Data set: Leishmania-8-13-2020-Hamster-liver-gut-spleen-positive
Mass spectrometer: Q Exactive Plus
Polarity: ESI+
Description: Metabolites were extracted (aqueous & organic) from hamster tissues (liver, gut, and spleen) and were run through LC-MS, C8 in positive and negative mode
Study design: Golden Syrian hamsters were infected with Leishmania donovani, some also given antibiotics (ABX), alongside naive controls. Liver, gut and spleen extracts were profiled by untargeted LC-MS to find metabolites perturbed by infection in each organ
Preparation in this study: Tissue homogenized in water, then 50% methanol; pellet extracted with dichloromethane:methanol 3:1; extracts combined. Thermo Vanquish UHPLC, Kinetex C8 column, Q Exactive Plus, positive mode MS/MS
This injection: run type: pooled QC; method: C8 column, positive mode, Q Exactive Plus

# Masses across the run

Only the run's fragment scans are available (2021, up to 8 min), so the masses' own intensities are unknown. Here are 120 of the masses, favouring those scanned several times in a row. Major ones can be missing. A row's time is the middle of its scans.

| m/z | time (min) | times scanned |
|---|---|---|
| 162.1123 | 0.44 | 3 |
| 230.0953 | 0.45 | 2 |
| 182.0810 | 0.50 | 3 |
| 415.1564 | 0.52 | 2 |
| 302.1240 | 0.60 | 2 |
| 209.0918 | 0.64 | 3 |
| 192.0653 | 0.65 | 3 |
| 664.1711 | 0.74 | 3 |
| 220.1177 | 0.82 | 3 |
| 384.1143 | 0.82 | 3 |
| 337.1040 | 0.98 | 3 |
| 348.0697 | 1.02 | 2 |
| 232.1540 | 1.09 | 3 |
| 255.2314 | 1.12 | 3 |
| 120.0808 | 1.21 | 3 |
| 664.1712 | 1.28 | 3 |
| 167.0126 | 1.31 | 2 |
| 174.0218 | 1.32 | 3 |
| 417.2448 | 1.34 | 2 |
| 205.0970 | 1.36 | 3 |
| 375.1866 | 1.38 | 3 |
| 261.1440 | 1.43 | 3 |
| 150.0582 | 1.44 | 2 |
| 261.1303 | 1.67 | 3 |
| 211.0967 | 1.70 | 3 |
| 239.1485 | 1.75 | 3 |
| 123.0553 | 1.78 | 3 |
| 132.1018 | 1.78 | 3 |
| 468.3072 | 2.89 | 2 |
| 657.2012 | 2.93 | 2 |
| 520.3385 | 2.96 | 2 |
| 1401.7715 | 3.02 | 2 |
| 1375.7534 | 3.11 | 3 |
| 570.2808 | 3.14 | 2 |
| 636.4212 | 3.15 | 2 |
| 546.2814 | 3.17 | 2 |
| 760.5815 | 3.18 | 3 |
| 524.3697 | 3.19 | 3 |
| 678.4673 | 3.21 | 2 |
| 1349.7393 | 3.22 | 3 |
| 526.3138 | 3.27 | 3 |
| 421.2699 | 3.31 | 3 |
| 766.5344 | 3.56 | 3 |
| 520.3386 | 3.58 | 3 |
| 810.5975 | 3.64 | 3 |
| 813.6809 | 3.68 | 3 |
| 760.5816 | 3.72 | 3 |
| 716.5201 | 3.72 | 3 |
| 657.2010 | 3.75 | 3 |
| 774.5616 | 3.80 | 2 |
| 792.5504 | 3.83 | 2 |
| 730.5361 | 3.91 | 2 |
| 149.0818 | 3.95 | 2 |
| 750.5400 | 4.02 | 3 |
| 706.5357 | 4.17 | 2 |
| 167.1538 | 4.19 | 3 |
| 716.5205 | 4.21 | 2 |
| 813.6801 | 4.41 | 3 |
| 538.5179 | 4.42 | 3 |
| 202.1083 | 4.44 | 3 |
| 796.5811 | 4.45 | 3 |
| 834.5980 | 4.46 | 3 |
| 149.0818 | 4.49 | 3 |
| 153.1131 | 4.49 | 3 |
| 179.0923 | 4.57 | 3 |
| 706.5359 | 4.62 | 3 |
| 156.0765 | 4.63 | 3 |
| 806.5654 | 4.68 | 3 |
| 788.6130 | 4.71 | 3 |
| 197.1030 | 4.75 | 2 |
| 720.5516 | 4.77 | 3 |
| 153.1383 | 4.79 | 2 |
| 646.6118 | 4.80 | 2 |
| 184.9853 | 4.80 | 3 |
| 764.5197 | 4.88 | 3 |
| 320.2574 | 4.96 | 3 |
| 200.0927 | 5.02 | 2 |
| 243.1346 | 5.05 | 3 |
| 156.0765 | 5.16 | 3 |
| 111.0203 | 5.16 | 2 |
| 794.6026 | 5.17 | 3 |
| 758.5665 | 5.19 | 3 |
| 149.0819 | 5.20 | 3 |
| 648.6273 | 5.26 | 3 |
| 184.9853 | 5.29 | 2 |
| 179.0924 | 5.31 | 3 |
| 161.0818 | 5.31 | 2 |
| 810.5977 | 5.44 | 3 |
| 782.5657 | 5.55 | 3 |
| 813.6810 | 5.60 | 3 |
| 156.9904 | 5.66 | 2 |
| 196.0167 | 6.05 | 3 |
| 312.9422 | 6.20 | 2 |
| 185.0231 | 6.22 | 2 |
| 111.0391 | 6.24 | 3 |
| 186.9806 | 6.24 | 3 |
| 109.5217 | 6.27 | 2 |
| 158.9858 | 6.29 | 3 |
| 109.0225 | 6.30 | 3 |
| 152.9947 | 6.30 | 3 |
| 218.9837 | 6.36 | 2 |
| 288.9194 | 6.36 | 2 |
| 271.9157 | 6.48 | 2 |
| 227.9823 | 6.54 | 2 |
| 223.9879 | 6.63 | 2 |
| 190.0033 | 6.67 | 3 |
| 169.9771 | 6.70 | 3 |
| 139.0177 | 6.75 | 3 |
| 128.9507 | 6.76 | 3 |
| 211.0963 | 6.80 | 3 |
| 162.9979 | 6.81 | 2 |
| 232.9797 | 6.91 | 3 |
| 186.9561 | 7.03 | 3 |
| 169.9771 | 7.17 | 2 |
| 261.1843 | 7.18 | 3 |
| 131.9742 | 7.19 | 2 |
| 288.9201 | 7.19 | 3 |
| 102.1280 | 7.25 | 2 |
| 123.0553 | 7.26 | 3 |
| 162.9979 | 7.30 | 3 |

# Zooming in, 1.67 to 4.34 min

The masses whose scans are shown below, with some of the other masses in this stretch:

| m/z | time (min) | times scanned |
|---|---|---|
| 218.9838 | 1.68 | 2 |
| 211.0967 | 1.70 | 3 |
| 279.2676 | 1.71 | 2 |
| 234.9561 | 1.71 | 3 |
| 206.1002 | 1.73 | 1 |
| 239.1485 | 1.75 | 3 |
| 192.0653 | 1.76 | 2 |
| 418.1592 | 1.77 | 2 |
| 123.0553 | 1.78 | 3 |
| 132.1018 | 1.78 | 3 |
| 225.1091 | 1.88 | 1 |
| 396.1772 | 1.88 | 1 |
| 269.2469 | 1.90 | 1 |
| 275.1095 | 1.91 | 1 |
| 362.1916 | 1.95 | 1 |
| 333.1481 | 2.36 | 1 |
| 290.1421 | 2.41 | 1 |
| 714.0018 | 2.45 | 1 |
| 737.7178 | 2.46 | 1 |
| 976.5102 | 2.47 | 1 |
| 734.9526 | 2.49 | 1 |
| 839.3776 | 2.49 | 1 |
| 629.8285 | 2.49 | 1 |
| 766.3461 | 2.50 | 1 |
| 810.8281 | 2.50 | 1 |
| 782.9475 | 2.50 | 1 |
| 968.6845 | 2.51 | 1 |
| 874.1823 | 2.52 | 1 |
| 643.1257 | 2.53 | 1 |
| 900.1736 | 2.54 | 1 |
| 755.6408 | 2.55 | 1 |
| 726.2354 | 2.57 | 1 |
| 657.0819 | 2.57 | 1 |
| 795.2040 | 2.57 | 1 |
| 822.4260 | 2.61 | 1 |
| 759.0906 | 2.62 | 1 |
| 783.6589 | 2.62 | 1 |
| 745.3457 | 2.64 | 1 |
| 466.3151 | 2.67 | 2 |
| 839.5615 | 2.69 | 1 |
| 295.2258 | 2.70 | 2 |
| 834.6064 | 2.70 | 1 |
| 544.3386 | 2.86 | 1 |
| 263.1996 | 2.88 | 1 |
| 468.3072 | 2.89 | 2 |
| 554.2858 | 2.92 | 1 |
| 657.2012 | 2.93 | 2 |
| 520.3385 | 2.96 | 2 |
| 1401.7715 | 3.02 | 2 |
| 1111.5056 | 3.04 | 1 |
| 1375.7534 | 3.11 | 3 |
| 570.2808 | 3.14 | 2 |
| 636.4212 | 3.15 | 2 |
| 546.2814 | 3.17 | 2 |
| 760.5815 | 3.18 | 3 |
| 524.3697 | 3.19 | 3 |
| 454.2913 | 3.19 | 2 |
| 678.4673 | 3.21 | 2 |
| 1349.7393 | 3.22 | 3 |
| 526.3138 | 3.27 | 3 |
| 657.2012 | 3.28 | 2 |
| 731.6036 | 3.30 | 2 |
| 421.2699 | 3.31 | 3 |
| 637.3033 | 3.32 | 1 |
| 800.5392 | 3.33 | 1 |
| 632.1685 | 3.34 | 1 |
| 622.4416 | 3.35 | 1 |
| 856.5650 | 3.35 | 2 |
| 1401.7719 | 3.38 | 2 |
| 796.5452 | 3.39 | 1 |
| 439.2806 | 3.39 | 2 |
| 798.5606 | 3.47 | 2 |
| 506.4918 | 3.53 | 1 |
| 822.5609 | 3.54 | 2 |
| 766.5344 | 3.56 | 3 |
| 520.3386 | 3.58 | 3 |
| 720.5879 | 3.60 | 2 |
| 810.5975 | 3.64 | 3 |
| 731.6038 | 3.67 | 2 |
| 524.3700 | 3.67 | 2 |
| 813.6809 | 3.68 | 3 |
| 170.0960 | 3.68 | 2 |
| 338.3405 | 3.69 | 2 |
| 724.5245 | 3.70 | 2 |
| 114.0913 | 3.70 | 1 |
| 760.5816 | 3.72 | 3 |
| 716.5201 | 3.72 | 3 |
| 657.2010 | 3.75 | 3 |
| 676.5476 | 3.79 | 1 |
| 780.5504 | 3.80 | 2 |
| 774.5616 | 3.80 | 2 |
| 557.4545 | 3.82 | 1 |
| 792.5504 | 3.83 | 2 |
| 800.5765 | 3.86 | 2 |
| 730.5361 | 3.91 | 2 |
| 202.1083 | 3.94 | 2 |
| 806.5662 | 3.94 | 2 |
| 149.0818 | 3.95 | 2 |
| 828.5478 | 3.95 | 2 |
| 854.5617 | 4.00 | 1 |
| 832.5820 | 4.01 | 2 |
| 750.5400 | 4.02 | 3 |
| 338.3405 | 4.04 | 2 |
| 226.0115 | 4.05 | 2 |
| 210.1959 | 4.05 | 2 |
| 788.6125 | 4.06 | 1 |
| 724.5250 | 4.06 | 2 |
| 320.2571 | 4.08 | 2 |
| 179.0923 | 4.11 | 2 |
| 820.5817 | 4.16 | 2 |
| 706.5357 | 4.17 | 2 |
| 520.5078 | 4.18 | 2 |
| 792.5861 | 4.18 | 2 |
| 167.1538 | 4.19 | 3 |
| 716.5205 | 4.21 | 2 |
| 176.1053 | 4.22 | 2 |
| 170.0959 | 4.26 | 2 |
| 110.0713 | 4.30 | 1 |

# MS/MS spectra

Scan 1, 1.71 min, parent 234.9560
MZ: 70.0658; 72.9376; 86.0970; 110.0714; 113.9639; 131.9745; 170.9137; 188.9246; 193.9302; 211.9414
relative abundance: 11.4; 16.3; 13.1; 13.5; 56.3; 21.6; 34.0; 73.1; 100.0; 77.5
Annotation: Likely inorganic or metal-containing ion. Estimated probability 0.80.

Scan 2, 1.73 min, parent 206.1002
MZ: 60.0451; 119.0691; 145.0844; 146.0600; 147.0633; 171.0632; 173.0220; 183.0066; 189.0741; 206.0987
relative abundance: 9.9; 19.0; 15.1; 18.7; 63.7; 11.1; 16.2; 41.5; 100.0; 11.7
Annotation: Composition C11H13N2O2+; not identified further. The selected precursor is its M+1 isotope peak.

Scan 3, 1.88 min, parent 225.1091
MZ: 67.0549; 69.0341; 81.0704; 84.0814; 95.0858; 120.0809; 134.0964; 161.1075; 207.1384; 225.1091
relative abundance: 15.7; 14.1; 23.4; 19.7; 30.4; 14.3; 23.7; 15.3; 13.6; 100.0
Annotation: By mass alone: 95.0858 C7H11+, 81.0704 C6H9+, 69.0341 C4H5O+, 67.0549 C5H7+. No formula scored well. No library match.

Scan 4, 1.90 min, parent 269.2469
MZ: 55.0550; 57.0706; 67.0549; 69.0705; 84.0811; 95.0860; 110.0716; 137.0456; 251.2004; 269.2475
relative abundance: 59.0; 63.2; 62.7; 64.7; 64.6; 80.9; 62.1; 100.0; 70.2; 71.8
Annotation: By mass alone: 95.0860 C7H11+, 69.0705 C5H9+, 67.0549 C5H7+, 57.0706 C4H9+, 55.0550 C4H7+. No formula scored well. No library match.

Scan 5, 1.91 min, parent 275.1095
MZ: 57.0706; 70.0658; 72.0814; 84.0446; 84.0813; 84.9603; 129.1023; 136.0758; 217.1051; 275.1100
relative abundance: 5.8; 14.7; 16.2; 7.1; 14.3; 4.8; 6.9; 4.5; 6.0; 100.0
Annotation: By mass alone: 72.0814 C4H10N+, 70.0658 C4H8N+, 57.0706 C4H9+. Possible markers: 70.0658 (proline immonium). No formula scored well. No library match.

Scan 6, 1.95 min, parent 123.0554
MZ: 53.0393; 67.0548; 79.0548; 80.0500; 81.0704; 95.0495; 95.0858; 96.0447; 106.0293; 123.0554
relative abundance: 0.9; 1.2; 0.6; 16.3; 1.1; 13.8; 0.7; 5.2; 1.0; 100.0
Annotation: [M+H]+ of C6H6N2O; best candidate, uncertain: Nicotinamide, NC(=O)c1cccnc1. Estimated probability 0.62.
Possible structures for C6H6N2O [M+H]+ (probability):
  Nicotinamide, NC(=O)c1cccnc1, p=0.62
  none of these, p=0.38
Peaks:
  m/z 123.0554 C6H7N2O+ precursor
  m/z 106.0293 C6H4NO+ (loss of NH3)
  m/z 96.0447 C5H6NO+ (loss of HCN)
  m/z 80.0500 C5H6N+ (loss of HNCO)
  m/z 67.0548 C5H7+ (loss of CN2O)
  m/z 53.0393 C4H5+ (loss of C2H2N2O)

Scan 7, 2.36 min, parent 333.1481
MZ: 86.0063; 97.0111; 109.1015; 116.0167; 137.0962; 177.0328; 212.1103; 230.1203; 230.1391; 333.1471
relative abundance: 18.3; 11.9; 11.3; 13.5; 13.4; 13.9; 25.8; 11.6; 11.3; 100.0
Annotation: Tentative composition C14H25N2O5S+. Estimated probability 0.84.
Peaks:
  m/z 333.1471 C14H25N2O5S+ precursor
  m/z 230.1391 C11H20NO4+ (loss of C3H5NOS)
  m/z 230.1203 C11H20NO2S+ (loss of C3H5NO3)
  m/z 212.1103 C11H18NOS+ (loss of C3H7NO4)
  m/z 177.0328 C5H9N2O3S+ (loss of C9H16O2)
  m/z 137.0962 C9H13O+ (loss of C5H12N2O4S)
  m/z 116.0167 C4H6NOS+
  m/z 109.1015 C8H13+
  m/z 97.0111 C5H5S+
  m/z 86.0063 C3H4NS+

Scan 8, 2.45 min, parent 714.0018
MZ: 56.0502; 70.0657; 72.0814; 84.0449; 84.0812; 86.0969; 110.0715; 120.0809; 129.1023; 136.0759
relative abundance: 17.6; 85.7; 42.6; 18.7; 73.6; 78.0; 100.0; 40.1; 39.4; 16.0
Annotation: By mass alone: 120.0809 C8H10N+, 110.0715 C5H8N3+, 86.0969 C5H12N+, 84.0812 C5H10N+, 84.0449 C4H6NO+, 72.0814 C4H10N+, 70.0657 C4H8N+, 56.0502 C3H6N+. Possible markers: 120.0809 (phenylalanine immonium), 110.0715 (histidine immonium), 86.0969 (leucine or isoleucine immonium). No formula scored well. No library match.

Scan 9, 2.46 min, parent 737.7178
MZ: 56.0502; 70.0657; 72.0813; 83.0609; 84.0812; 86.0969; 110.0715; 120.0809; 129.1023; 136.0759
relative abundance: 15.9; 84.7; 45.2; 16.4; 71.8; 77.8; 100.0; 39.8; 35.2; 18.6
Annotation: By mass alone: 120.0809 C8H10N+, 110.0715 C5H8N3+, 86.0969 C5H12N+, 84.0812 C5H10N+, 83.0609 C4H7N2+, 72.0813 C4H10N+, 70.0657 C4H8N+, 56.0502 C3H6N+. Possible markers: 120.0809 (phenylalanine immonium), 110.0715 (histidine immonium), 86.0969 (leucine or isoleucine immonium). No formula scored well. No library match.

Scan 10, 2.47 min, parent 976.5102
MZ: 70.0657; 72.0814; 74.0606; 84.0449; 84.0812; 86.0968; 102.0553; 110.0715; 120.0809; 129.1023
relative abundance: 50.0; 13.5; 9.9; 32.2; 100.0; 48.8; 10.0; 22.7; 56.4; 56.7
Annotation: By mass alone: 120.0809 C8H10N+, 110.0715 C5H8N3+, 102.0553 C4H8NO2+, 86.0968 C5H12N+, 84.0812 C5H10N+, 84.0449 C4H6NO+, 74.0606 C3H8NO+, 72.0814 C4H10N+, 70.0657 C4H8N+. Possible markers: 120.0809 (phenylalanine immonium), 110.0715 (histidine immonium), 86.0968 (leucine or isoleucine immonium). No formula scored well. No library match.

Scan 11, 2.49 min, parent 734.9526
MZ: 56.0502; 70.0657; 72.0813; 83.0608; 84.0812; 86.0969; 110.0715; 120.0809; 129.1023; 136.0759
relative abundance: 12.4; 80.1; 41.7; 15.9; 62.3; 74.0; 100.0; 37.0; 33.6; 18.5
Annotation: By mass alone: 120.0809 C8H10N+, 110.0715 C5H8N3+, 86.0969 C5H12N+, 84.0812 C5H10N+, 83.0608 C4H7N2+, 72.0813 C4H10N+, 70.0657 C4H8N+, 56.0502 C3H6N+. Possible markers: 120.0809 (phenylalanine immonium), 110.0715 (histidine immonium), 86.0969 (leucine or isoleucine immonium). No formula scored well. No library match.

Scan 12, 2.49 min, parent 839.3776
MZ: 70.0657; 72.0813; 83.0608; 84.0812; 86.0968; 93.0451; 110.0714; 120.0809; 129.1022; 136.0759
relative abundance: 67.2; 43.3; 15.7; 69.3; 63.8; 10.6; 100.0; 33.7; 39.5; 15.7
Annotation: By mass alone: 120.0809 C8H10N+, 110.0714 C5H8N3+, 93.0451 C5H5N2+, 86.0968 C5H12N+, 84.0812 C5H10N+, 83.0608 C4H7N2+, 72.0813 C4H10N+, 70.0657 C4H8N+. Possible markers: 120.0809 (phenylalanine immonium), 110.0714 (histidine immonium), 86.0968 (leucine or isoleucine immonium). No formula scored well. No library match.

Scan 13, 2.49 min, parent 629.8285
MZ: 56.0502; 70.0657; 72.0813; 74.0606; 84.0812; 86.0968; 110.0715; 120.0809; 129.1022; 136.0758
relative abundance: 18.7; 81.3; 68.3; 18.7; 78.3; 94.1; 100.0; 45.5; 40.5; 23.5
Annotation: By mass alone: 120.0809 C8H10N+, 110.0715 C5H8N3+, 86.0968 C5H12N+, 84.0812 C5H10N+, 74.0606 C3H8NO+, 72.0813 C4H10N+, 70.0657 C4H8N+, 56.0502 C3H6N+. Possible markers: 120.0809 (phenylalanine immonium), 110.0715 (histidine immonium), 86.0968 (leucine or isoleucine immonium). No formula scored well. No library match.

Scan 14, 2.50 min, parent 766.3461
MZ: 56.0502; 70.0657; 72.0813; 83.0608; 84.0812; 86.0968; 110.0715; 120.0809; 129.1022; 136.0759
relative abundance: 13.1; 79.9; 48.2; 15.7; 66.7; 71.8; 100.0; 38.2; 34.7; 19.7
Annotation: By mass alone: 120.0809 C8H10N+, 110.0715 C5H8N3+, 86.0968 C5H12N+, 84.0812 C5H10N+, 83.0608 C4H7N2+, 72.0813 C4H10N+, 70.0657 C4H8N+, 56.0502 C3H6N+. Possible markers: 120.0809 (phenylalanine immonium), 110.0715 (histidine immonium), 86.0968 (leucine or isoleucine immonium). No formula scored well. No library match.

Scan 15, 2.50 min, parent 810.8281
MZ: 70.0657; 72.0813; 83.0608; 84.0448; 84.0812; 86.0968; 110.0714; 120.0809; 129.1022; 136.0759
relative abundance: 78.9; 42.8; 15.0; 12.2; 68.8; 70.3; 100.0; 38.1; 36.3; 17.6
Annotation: By mass alone: 120.0809 C8H10N+, 110.0714 C5H8N3+, 86.0968 C5H12N+, 84.0812 C5H10N+, 84.0448 C4H6NO+, 83.0608 C4H7N2+, 72.0813 C4H10N+, 70.0657 C4H8N+. Possible markers: 120.0809 (phenylalanine immonium), 110.0714 (histidine immonium), 86.0968 (leucine or isoleucine immonium). No formula scored well. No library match.

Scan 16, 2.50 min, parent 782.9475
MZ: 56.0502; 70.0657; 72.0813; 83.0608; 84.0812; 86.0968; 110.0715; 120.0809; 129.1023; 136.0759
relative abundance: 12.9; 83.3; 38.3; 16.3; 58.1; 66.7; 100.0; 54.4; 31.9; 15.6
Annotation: By mass alone: 120.0809 C8H10N+, 110.0715 C5H8N3+, 86.0968 C5H12N+, 84.0812 C5H10N+, 83.0608 C4H7N2+, 72.0813 C4H10N+, 70.0657 C4H8N+, 56.0502 C3H6N+. Possible markers: 120.0809 (phenylalanine immonium), 110.0715 (histidine immonium), 86.0968 (leucine or isoleucine immonium). No formula scored well. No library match.

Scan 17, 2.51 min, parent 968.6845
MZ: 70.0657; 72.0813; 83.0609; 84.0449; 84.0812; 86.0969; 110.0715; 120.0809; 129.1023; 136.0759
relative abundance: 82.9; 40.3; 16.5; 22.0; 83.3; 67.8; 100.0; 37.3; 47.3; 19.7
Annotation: By mass alone: 120.0809 C8H10N+, 110.0715 C5H8N3+, 86.0969 C5H12N+, 84.0812 C5H10N+, 84.0449 C4H6NO+, 83.0609 C4H7N2+, 72.0813 C4H10N+, 70.0657 C4H8N+. Possible markers: 120.0809 (phenylalanine immonium), 110.0715 (histidine immonium), 86.0969 (leucine or isoleucine immonium). No formula scored well. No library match.

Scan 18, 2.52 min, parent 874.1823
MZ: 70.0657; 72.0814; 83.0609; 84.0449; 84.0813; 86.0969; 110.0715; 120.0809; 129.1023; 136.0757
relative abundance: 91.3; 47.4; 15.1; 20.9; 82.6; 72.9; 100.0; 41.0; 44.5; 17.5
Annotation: By mass alone: 120.0809 C8H10N+, 110.0715 C5H8N3+, 86.0969 C5H12N+, 84.0813 C5H10N+, 84.0449 C4H6NO+, 83.0609 C4H7N2+, 72.0814 C4H10N+, 70.0657 C4H8N+. Possible markers: 120.0809 (phenylalanine immonium), 110.0715 (histidine immonium), 86.0969 (leucine or isoleucine immonium). No formula scored well. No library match.

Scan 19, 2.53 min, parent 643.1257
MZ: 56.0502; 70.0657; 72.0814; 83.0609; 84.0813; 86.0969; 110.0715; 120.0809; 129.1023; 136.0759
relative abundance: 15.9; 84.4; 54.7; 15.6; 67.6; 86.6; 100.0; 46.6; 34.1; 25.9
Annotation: By mass alone: 120.0809 C8H10N+, 110.0715 C5H8N3+, 86.0969 C5H12N+, 84.0813 C5H10N+, 83.0609 C4H7N2+, 72.0814 C4H10N+, 70.0657 C4H8N+, 56.0502 C3H6N+. Possible markers: 120.0809 (phenylalanine immonium), 110.0715 (histidine immonium), 86.0969 (leucine or isoleucine immonium). No formula scored well. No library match.

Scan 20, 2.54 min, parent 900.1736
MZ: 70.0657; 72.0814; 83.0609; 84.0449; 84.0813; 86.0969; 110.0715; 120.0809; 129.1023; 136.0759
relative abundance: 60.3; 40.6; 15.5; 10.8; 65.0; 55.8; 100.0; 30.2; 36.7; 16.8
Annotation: By mass alone: 120.0809 C8H10N+, 110.0715 C5H8N3+, 86.0969 C5H12N+, 84.0813 C5H10N+, 84.0449 C4H6NO+, 83.0609 C4H7N2+, 72.0814 C4H10N+, 70.0657 C4H8N+. Possible markers: 120.0809 (phenylalanine immonium), 110.0715 (histidine immonium), 86.0969 (leucine or isoleucine immonium). No formula scored well. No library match.

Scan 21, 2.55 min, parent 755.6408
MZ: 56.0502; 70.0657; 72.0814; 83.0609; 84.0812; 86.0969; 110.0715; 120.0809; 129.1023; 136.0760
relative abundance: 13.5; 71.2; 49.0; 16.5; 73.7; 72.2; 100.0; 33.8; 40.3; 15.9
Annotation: By mass alone: 120.0809 C8H10N+, 110.0715 C5H8N3+, 86.0969 C5H12N+, 84.0812 C5H10N+, 83.0609 C4H7N2+, 72.0814 C4H10N+, 70.0657 C4H8N+, 56.0502 C3H6N+. Possible markers: 120.0809 (phenylalanine immonium), 110.0715 (histidine immonium), 86.0969 (leucine or isoleucine immonium). No formula scored well. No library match.

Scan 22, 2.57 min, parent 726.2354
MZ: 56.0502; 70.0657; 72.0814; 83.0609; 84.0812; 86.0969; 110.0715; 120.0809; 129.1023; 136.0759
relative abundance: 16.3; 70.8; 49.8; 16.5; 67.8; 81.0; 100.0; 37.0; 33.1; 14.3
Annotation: By mass alone: 120.0809 C8H10N+, 110.0715 C5H8N3+, 86.0969 C5H12N+, 84.0812 C5H10N+, 83.0609 C4H7N2+, 72.0814 C4H10N+, 70.0657 C4H8N+, 56.0502 C3H6N+. Possible markers: 120.0809 (phenylalanine immonium), 110.0715 (histidine immonium), 86.0969 (leucine or isoleucine immonium). No formula scored well. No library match.

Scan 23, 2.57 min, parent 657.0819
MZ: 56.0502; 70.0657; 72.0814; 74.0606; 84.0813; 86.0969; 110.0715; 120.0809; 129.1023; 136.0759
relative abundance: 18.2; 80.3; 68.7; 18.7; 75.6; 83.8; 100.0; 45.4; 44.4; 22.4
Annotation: By mass alone: 120.0809 C8H10N+, 110.0715 C5H8N3+, 86.0969 C5H12N+, 84.0813 C5H10N+, 74.0606 C3H8NO+, 72.0814 C4H10N+, 70.0657 C4H8N+, 56.0502 C3H6N+. Possible markers: 120.0809 (phenylalanine immonium), 110.0715 (histidine immonium), 86.0969 (leucine or isoleucine immonium). No formula scored well. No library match.

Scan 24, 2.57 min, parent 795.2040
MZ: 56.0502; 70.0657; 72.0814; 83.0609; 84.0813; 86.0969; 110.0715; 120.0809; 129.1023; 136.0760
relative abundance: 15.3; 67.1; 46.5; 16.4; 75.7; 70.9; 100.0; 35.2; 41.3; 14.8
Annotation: By mass alone: 120.0809 C8H10N+, 110.0715 C5H8N3+, 86.0969 C5H12N+, 84.0813 C5H10N+, 83.0609 C4H7N2+, 72.0814 C4H10N+, 70.0657 C4H8N+, 56.0502 C3H6N+. Possible markers: 120.0809 (phenylalanine immonium), 110.0715 (histidine immonium), 86.0969 (leucine or isoleucine immonium). No formula scored well. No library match.

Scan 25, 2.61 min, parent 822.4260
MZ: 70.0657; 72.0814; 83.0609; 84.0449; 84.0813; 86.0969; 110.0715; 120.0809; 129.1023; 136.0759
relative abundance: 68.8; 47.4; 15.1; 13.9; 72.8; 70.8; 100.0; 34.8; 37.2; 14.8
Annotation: By mass alone: 120.0809 C8H10N+, 110.0715 C5H8N3+, 86.0969 C5H12N+, 84.0813 C5H10N+, 84.0449 C4H6NO+, 83.0609 C4H7N2+, 72.0814 C4H10N+, 70.0657 C4H8N+. Possible markers: 120.0809 (phenylalanine immonium), 110.0715 (histidine immonium), 86.0969 (leucine or isoleucine immonium). No formula scored well. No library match.

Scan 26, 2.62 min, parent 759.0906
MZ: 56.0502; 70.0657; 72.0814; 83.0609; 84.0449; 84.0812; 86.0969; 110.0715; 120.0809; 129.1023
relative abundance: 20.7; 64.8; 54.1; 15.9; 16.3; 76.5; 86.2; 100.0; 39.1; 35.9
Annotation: By mass alone: 120.0809 C8H10N+, 110.0715 C5H8N3+, 86.0969 C5H12N+, 84.0812 C5H10N+, 84.0449 C4H6NO+, 83.0609 C4H7N2+, 72.0814 C4H10N+, 70.0657 C4H8N+, 56.0502 C3H6N+. Possible markers: 120.0809 (phenylalanine immonium), 110.0715 (histidine immonium), 84.0812 (lysine or pipecolate immonium). No formula scored well. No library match.

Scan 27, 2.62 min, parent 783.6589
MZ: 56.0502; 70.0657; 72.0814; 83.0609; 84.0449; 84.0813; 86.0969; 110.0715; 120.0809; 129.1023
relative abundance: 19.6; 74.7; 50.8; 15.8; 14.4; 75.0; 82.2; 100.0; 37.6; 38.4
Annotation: By mass alone: 120.0809 C8H10N+, 110.0715 C5H8N3+, 86.0969 C5H12N+, 84.0813 C5H10N+, 84.0449 C4H6NO+, 83.0609 C4H7N2+, 72.0814 C4H10N+, 70.0657 C4H8N+, 56.0502 C3H6N+. Possible markers: 120.0809 (phenylalanine immonium), 110.0715 (histidine immonium), 86.0969 (leucine or isoleucine immonium). No formula scored well. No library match.

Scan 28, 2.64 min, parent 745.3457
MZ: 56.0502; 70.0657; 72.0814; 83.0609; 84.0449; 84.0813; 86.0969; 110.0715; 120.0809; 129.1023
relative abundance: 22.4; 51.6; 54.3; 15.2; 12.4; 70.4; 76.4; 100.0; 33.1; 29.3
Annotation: By mass alone: 120.0809 C8H10N+, 110.0715 C5H8N3+, 86.0969 C5H12N+, 84.0813 C5H10N+, 84.0449 C4H6NO+, 83.0609 C4H7N2+, 72.0814 C4H10N+, 70.0657 C4H8N+, 56.0502 C3H6N+. Possible markers: 120.0809 (phenylalanine immonium), 110.0715 (histidine immonium), 86.0969 (leucine or isoleucine immonium). Candidate ion formulas, none certain: C41H53N4O5S2+, score 0.11. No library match.

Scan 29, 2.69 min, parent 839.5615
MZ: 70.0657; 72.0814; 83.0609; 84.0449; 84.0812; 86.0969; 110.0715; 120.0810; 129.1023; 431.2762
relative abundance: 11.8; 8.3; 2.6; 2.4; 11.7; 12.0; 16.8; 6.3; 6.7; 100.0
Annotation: By mass alone: 120.0810 C8H10N+, 110.0715 C5H8N3+, 86.0969 C5H12N+, 84.0812 C5H10N+, 72.0814 C4H10N+, 70.0657 C4H8N+. Possible markers: 110.0715 (histidine immonium). No formula scored well. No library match.

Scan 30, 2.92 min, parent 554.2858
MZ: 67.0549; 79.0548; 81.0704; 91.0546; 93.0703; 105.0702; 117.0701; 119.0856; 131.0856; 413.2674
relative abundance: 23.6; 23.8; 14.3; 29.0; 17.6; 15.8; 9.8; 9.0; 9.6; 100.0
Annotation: Best formula C28H44NO8P as [M+H]+; not identified further.
Peaks:
  m/z 131.0856 C10H11+
  m/z 119.0856 C9H11+
  m/z 117.0701 C9H9+
  m/z 105.0702 C8H9+
  m/z 93.0703 C7H9+
  m/z 91.0546 C7H7+
  m/z 81.0704 C6H9+
  m/z 79.0548 C6H7+
  m/z 67.0549 C5H7+

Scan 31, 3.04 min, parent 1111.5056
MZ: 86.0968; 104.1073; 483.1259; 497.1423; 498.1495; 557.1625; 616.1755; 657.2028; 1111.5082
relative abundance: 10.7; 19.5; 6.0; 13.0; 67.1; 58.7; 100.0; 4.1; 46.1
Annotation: By mass alone: 104.1073 C5H14NO+, 86.0968 C5H12N+. Possible markers: 104.1073 (choline). No formula scored well. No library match.

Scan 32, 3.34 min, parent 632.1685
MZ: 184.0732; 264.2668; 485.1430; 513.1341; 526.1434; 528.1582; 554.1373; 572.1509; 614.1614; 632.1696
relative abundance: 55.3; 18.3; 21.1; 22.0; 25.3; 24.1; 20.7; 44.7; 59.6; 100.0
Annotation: Neutral losses: H2O to 614.1614, C2H4O2 to 572.1509. Candidate ion formulas, none certain: C24H36NNaO15P+, score 0.21; C21H35N3O17P+, score 0.09. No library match.

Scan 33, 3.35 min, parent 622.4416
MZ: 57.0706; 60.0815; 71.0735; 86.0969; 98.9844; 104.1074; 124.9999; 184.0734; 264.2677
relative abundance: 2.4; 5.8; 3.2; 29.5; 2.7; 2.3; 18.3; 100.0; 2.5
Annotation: Fragments are those of a phosphatidylcholine. Mass fits PC 24:0, C32H64NO8P, as [M+H]+. Sum composition; the individual chains are not resolved.
Peaks:
  m/z 184.0734 C5H15NO4P+
  m/z 124.9999 C2H6O4P+
  m/z 86.0969 C5H12N+
  m/z 60.0815 C3H10N+

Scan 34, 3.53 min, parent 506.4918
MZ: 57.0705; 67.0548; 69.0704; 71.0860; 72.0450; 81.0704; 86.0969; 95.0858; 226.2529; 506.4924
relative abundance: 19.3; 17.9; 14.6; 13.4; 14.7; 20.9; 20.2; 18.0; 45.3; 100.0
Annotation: Likely formula C33H63NO2 ([M+H]+, ion C33H64NO2+). Estimated probability 0.84. Likely class: Fatty Acyls.
Peaks:
  m/z 506.4924 C33H64NO2+ precursor
  m/z 226.2529 C15H32N+
  m/z 95.0858 C7H11+
  m/z 86.0969 C5H12N+
  m/z 81.0704 C6H9+
  m/z 72.0450 C3H6NO+
  m/z 71.0860 C5H11+
  m/z 69.0704 C5H9+
  m/z 67.0548 C5H7+
  m/z 57.0705 C4H9+

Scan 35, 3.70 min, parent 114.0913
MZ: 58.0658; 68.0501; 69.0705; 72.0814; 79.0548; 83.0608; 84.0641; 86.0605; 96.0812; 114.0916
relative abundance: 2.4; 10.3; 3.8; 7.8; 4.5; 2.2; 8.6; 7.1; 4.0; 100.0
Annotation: [M+H]+ of C6H11NO; best candidate, uncertain: Caprolactam, OC1=NCCCCC1. Estimated probability 0.56.
Possible structures (probability):
  Caprolactam, OC1=NCCCCC1 as [M+H]+, p=0.56
  Aminocaproic acid, NCCCCCC(=O)O as [M+H-H2O]+, p=0.04
  Leucine, CC(C)CC(N)C(=O)O as [M+H-H2O]+, p=0.03
  none of these, p=0.37
Peaks:
  m/z 114.0916 C6H12NO+ precursor
  m/z 96.0812 C6H10N+ (loss of H2O)
  m/z 86.0605 C4H8NO+ (loss of C2H4)
  m/z 79.0548 C6H7+ (loss of H2O + NH3)
  m/z 72.0814 C4H10N+ (loss of C2H2O)
  m/z 69.0705 C5H9+ (loss of CH3NO)
  m/z 68.0501 C4H6N+ (loss of C2H6O)
  m/z 58.0658 C3H8N+ (loss of C3H4O)

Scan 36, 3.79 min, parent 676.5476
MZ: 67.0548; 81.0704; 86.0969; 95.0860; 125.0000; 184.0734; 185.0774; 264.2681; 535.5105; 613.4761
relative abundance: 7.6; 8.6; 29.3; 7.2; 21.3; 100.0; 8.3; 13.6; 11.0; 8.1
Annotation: By mass alone: 95.0860 C7H11+, 86.0969 C5H12N+, 81.0704 C6H9+, 67.0548 C5H7+. No formula scored well. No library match.

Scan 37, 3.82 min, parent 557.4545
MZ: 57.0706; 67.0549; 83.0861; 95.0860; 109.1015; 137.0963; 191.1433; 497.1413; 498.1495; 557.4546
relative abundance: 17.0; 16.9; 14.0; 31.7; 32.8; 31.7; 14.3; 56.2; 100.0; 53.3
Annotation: Composition C36H61O4+; not identified further. A better scan would help confirm this. Estimated probability 0.91.
Peaks:
  m/z 557.4546 C36H61O4+ precursor
  m/z 191.1433 C13H19O+
  m/z 137.0963 C9H13O+
  m/z 109.1015 C8H13+
  m/z 95.0860 C7H11+
  m/z 83.0861 C6H11+
  m/z 67.0549 C5H7+
  m/z 57.0706 C4H9+

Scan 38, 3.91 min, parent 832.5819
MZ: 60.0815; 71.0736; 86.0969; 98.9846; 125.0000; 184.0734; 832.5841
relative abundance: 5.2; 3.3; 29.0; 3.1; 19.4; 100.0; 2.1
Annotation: Fragments are those of a phosphatidylcholine. Mass fits PC 40:7, C48H82NO8P, as [M+H]+. Only the total of carbons and double bonds is known.
Peaks:
  m/z 832.5841 C48H83NO8P+ precursor
  m/z 184.0734 C5H15NO4P+
  m/z 125.0000 C2H6O4P+
  m/z 86.0969 C5H12N+
  m/z 60.0815 C3H10N+

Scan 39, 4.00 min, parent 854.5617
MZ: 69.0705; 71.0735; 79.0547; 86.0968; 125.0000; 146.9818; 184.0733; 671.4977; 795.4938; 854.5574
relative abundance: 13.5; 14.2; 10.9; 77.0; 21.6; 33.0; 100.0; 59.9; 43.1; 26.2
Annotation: Elutes with scan 38, and together they fit one molecule, C48H82NO8P, as [M+H]+ there and [M+Na]+ here. The ion is then C48H82NNaO8P+.
Peaks:
  m/z 795.4938 C45H73NaO8P+ (loss of C3H9N)
  m/z 146.9818 C2H5NaO4P+
  m/z 86.0968 C5H12N+
  m/z 79.0547 C6H7+
  m/z 69.0705 C5H9+

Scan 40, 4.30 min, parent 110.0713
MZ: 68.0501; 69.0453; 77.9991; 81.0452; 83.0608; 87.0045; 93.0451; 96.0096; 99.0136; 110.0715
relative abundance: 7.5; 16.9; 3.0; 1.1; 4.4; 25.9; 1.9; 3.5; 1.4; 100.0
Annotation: Tentative composition C5H8N3+. Possibly formed in the source.

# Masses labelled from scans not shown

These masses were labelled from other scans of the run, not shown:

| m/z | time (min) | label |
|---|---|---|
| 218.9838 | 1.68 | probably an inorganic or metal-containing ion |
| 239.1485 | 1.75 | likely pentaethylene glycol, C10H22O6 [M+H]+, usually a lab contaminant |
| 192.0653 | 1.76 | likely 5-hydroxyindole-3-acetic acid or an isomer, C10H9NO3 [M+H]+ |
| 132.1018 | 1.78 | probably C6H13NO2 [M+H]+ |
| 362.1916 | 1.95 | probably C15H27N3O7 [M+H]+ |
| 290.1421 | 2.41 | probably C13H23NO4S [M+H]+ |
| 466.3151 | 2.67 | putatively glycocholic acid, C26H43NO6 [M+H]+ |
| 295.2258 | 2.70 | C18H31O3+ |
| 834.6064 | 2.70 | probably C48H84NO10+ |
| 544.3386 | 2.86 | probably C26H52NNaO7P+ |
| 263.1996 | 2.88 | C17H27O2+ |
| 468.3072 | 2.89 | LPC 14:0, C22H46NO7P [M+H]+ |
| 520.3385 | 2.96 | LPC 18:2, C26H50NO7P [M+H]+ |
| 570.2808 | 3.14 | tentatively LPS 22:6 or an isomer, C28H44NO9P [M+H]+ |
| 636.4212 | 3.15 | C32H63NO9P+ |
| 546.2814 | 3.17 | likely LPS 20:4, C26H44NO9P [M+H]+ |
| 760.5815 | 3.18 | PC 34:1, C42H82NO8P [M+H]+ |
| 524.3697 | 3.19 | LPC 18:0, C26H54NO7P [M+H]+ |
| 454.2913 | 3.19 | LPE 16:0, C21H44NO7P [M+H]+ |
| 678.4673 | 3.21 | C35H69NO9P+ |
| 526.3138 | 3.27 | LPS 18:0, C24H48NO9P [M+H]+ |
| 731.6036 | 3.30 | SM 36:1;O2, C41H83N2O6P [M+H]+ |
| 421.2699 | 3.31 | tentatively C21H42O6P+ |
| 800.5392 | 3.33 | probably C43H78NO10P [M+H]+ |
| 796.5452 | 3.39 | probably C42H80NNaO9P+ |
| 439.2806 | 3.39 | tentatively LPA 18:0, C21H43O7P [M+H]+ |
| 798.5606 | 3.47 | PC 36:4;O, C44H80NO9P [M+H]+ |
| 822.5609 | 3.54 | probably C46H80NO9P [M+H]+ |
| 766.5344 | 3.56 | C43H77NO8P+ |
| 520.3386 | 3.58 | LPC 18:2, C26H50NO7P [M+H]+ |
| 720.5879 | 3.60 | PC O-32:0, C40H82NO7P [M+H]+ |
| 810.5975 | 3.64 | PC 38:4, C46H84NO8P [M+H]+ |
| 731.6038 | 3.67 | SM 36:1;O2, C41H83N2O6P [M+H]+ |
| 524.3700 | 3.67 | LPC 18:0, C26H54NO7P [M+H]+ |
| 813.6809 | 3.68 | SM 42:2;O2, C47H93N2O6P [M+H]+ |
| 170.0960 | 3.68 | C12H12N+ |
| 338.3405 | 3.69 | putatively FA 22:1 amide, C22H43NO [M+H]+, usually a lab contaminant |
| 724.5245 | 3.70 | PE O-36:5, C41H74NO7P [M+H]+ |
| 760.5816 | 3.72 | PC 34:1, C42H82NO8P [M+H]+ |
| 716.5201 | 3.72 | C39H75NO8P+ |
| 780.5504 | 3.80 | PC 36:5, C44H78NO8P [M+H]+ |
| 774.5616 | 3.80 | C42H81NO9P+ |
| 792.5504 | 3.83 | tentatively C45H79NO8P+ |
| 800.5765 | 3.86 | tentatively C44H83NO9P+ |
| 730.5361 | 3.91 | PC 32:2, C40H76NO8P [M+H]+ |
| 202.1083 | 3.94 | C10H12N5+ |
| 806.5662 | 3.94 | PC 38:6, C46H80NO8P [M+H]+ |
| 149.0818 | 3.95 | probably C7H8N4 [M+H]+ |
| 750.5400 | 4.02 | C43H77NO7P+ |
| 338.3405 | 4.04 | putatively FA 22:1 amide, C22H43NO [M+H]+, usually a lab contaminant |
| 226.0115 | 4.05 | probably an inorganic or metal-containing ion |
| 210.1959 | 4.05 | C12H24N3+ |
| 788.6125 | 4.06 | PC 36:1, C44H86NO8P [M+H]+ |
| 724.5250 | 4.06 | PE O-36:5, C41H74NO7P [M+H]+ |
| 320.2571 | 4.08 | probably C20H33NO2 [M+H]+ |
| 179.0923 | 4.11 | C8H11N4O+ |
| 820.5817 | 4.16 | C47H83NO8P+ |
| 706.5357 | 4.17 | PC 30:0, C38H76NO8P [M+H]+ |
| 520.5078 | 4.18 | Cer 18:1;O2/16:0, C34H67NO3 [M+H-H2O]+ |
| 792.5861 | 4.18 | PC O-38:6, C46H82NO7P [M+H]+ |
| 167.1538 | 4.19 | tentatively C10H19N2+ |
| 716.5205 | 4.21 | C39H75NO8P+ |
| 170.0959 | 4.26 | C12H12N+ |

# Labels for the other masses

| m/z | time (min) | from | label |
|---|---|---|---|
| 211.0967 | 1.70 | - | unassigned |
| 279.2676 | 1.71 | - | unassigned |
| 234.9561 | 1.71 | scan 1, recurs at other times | probably an inorganic or metal-containing ion (perhaps background, or a peak's tail) |
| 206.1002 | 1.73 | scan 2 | perhaps an isotope peak of C11H13N2O2+ |
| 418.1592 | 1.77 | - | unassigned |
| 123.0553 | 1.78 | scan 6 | tentatively Nicotinamide, C6H6N2O [M+H]+ |
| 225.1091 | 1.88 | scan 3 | unassigned |
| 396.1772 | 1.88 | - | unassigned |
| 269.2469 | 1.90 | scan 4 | unassigned |
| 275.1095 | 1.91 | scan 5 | unassigned |
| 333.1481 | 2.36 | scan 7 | tentatively C14H25N2O5S+ |
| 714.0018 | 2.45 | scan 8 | unassigned |
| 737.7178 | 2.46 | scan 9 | unassigned |
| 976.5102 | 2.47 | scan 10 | unassigned |
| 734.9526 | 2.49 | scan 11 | unassigned |
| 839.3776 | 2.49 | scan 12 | unassigned |
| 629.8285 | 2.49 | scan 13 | unassigned |
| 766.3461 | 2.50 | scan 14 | unassigned |
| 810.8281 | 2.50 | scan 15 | unassigned |
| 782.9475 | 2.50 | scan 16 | unassigned |
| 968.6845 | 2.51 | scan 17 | unassigned |
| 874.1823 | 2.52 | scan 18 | unassigned |
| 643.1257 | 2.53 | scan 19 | unassigned |
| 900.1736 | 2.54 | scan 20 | unassigned |
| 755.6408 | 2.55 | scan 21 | unassigned |
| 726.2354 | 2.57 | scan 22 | unassigned |
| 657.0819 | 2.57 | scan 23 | unassigned |
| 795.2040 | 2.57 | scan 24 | unassigned |
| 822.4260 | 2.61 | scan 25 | unassigned |
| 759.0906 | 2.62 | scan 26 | unassigned |
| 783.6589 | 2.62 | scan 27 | unassigned |
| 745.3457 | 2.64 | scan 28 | unassigned |
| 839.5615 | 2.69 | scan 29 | unassigned |
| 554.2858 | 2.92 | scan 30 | probably C28H44NO8P [M+H]+ |
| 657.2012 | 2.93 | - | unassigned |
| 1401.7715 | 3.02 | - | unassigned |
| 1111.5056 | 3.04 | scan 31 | unassigned |
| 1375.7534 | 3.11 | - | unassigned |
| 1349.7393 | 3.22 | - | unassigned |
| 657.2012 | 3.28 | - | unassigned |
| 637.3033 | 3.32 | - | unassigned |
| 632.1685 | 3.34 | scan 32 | unassigned |
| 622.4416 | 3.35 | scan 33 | PC 24:0, C32H64NO8P [M+H]+ |
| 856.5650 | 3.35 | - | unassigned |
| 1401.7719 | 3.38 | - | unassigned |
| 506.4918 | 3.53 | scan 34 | probably C33H63NO2 [M+H]+ |
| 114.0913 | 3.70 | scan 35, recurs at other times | tentatively Caprolactam, C6H11NO [M+H]+, usually a lab contaminant (perhaps background, or a peak's tail) |
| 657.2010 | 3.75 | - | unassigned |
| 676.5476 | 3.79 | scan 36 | unassigned |
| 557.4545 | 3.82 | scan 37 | probably C36H61O4+ |
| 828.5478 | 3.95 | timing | probably [M+Na]+ of the molecule that gives 806.5662 (PC 38:6) |
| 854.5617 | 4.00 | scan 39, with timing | probably [M+Na]+ of the molecule that gives 832.5820 (PC 40:7) |
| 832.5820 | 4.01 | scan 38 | PC 40:7, C48H82NO8P [M+H]+ |
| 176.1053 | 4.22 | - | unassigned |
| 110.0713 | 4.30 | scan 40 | tentatively C5H8N3+ |

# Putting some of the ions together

- At 3.94 min, 2 masses probably come from one molecule, PC 38:6 (C46H80NO8P): 806.5662 [M+H]+ and 828.5478 [M+Na]+.
- At 4.01 min, 2 masses probably come from one molecule, PC 40:7 (C48H82NO8P): 832.5820 [M+H]+ and 854.5617 [M+Na]+.